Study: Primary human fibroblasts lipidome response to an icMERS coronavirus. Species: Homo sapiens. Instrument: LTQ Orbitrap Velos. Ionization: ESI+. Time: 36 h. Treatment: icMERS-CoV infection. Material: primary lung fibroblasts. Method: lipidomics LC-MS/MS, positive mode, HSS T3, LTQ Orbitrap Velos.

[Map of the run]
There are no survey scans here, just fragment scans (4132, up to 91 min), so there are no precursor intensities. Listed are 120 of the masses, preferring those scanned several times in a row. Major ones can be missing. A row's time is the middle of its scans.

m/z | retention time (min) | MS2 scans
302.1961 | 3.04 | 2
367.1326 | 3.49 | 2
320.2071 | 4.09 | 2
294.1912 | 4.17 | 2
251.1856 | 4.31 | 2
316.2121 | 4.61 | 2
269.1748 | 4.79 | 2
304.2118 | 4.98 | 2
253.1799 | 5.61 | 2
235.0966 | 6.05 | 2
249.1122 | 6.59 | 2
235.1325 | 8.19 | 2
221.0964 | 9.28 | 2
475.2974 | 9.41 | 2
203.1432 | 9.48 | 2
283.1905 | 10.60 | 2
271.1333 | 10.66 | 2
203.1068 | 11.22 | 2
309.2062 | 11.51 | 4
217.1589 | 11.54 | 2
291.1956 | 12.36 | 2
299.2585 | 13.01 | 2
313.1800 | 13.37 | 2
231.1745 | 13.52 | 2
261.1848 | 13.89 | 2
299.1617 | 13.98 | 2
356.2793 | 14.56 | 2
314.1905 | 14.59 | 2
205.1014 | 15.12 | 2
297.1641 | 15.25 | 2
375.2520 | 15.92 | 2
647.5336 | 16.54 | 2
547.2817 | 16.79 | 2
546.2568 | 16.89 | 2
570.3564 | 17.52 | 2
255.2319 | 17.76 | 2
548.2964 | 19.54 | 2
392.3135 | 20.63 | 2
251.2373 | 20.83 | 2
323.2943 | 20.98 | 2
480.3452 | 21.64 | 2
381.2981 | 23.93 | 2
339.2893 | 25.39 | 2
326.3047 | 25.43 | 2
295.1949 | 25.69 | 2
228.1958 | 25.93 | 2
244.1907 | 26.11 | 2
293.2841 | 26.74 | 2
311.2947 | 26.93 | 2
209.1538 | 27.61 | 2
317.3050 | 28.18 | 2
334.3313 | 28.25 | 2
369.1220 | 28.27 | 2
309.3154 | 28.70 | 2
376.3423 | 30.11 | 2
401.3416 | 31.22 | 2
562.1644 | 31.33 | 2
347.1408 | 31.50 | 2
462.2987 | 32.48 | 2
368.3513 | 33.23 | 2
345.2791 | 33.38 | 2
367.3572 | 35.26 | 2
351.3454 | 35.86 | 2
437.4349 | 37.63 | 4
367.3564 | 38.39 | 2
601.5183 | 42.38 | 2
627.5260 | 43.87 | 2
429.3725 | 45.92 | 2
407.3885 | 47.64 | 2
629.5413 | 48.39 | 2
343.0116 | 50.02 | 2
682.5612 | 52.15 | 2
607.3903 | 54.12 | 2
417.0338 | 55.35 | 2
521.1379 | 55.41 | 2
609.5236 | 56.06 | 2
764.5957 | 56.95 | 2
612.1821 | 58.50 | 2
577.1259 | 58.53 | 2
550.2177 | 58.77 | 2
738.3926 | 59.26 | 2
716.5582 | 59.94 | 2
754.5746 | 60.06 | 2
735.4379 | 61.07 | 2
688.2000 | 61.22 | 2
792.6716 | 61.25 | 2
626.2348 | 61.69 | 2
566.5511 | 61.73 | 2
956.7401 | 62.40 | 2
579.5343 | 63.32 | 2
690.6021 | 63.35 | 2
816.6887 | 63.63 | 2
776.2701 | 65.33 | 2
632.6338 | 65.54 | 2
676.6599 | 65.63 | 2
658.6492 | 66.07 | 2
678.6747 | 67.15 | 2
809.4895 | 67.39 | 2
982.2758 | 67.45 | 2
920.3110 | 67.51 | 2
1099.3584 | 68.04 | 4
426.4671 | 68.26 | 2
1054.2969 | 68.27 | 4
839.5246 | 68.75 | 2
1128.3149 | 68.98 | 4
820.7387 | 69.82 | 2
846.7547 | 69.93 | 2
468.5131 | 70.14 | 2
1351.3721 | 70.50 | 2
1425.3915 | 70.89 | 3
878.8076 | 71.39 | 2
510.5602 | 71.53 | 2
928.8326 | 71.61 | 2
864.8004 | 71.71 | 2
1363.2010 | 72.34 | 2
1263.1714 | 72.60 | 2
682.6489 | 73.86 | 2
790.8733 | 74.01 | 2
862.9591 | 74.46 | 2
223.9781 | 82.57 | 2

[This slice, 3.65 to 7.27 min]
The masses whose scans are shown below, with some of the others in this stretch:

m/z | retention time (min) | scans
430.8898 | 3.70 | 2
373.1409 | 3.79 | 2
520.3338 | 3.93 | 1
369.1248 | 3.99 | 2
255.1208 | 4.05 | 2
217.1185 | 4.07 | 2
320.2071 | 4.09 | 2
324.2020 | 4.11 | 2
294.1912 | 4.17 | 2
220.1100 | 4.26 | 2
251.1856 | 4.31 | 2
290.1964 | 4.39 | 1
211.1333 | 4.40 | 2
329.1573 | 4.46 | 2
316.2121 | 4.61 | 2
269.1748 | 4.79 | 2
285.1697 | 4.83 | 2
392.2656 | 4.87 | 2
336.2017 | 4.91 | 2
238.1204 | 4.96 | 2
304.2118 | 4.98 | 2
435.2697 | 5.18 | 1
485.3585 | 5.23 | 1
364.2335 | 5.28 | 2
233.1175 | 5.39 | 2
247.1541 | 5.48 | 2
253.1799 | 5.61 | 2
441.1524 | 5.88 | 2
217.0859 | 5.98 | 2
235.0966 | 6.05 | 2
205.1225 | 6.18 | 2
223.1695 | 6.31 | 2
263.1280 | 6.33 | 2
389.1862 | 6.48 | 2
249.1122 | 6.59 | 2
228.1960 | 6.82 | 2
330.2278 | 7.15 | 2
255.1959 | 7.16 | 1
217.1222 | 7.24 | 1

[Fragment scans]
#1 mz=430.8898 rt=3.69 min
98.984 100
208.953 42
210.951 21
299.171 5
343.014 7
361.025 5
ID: Likely inorganic or metal-containing ion.

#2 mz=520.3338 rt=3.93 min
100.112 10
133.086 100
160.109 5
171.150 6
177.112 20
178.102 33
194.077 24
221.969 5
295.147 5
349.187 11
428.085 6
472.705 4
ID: Likely undecaethylene glycol, OCCOCCOCCOCCOCCOCCOCCOCCOCCOCCOCCO (C22H46O12, [M+NH4]+).
Assigned peaks:
  133.086: C6H13O3+
  177.112: C8H17O4+
Structure candidates for C22H46O12 [M+NH4]+, most likely first:
  78% undecaethylene glycol, OCCOCCOCCOCCOCCOCCOCCOCCOCCOCCOCCO
  22% not listed

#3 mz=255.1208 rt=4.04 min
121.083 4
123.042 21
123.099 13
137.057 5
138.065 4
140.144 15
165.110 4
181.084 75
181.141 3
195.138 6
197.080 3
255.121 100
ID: Unassigned.

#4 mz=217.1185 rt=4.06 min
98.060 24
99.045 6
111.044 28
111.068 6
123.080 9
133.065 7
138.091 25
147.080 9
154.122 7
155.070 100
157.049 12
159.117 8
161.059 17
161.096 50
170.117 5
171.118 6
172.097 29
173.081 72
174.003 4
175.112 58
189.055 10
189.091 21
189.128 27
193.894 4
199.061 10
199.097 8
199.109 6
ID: Neutral losses: CH3NO to 172.097. By mass alone: 172.097 C8H14NO3+, 155.070 C8H11O3+, 138.091 C8H12NO+, 123.080 C8H11O+, 111.044 C6H7O2+, 99.045 C5H7O2+, 98.060 C5H8NO+.

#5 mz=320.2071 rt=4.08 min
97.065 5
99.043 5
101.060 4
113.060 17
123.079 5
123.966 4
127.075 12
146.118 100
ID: Best ion formula, uncertain: C15H30NO6+. The call may need more than this one scan.
Assigned peaks:
  97.065: C6H9O+
  101.060: C5H9O2+
  113.060: C6H9O2+
  123.079: C8H11O+
  127.075: C7H11O2+

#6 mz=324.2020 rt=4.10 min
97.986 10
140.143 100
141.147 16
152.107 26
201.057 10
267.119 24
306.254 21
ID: By mass alone: 140.143 C9H18N+. Candidate ion formulas, none certain: C14H30NO7+ 0.13.

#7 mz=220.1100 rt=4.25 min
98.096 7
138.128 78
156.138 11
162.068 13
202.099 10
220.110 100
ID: Neutral losses: H2O to 202.099. By mass alone: 156.138 C9H18NO+, 138.128 C9H16N+, 98.096 C6H12N+. Candidate ion formulas, none certain: C10H19ClNO2+ 0.17.

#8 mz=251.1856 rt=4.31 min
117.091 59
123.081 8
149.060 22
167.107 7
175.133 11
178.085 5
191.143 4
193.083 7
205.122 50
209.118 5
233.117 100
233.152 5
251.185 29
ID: Best ion formula, uncertain: C12H27O5+.

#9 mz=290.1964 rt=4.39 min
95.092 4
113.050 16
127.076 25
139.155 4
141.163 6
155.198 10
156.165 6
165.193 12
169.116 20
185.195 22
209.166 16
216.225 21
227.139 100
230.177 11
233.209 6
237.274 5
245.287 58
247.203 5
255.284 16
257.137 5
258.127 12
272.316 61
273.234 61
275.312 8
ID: By mass alone: 141.163 C10H21+, 127.076 C7H11O2+.

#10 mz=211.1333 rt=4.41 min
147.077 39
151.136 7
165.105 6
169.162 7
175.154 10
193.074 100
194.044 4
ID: Composition C12H19O3+; not identified further. A better scan would help confirm this. Some main peaks are unassigned, so the spectrum may be mixed.

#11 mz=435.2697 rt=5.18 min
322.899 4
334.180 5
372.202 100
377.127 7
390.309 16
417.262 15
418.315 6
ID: Candidate ion formulas, none certain: C20H39N2O8+ 0.40.

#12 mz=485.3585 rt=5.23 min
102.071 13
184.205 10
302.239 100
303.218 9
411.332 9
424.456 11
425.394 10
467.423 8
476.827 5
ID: Composition C26H49N2O6+; not identified further. A better scan would help confirm this.

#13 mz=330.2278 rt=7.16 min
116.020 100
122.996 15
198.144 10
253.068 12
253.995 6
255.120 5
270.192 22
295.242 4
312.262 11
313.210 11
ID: Composition C17H32NO5+; not identified further. A better scan would help confirm this. Some main peaks are unassigned, so the spectrum may be mixed.

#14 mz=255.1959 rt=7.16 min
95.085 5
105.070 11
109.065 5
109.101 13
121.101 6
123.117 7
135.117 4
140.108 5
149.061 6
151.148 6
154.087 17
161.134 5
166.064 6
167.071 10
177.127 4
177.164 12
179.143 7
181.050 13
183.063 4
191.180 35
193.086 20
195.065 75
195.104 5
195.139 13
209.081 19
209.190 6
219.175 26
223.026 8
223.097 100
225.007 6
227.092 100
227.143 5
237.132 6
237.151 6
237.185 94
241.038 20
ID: Ion C15H27O3+, likely [M+H]+ of C15H26O3; structure open.

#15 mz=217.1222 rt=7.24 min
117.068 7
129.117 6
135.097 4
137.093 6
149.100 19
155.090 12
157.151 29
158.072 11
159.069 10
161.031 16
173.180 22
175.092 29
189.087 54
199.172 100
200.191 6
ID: Composition C14H17O2+; not identified further. A better scan would help confirm this. Some main peaks are unassigned, so the spectrum may be mixed.

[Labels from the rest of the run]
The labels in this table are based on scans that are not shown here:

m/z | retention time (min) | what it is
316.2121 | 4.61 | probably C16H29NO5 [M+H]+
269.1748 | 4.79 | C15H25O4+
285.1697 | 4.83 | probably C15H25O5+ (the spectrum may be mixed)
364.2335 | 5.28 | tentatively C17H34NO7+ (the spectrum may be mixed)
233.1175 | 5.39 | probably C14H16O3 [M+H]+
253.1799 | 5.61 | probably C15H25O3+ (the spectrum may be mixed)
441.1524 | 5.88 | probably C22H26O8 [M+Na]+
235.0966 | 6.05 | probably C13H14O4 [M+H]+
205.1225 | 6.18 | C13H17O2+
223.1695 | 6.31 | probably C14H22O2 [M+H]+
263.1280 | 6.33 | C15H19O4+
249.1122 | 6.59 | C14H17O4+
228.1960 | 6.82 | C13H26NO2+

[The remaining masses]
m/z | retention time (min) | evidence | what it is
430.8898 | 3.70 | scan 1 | probably an inorganic or metal-containing ion
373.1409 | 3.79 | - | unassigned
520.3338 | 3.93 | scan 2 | likely undecaethylene glycol, C22H46O12 [M+NH4]+, usually a lab contaminant
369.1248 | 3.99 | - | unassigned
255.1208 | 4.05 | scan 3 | unassigned
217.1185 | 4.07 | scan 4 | unassigned
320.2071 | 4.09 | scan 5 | tentatively C15H30NO6+
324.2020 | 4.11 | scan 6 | unassigned
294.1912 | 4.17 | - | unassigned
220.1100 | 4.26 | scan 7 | unassigned
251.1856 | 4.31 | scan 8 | tentatively C12H27O5+
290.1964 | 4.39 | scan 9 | unassigned
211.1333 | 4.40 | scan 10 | probably C12H19O3+ (the spectrum may be mixed)
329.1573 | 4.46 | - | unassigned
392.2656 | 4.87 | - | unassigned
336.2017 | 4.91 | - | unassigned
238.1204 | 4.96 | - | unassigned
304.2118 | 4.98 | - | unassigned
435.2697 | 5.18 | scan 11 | unassigned
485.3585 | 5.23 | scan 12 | probably C26H49N2O6+
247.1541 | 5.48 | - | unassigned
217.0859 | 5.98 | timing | probably [M+H-H2O]+ of the molecule that gives 235.0966 (C13H14O4)
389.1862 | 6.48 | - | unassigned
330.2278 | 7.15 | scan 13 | probably C17H32NO5+ (the spectrum may be mixed)
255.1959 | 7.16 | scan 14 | probably C15H26O3 [M+H]+
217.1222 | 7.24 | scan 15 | probably C14H17O2+ (the spectrum may be mixed)

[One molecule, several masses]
- At 6.05 min, 2 masses probably come from one molecule, C13H14O4: 235.0966 [M+H]+ and 217.0859 [M+H-H2O]+.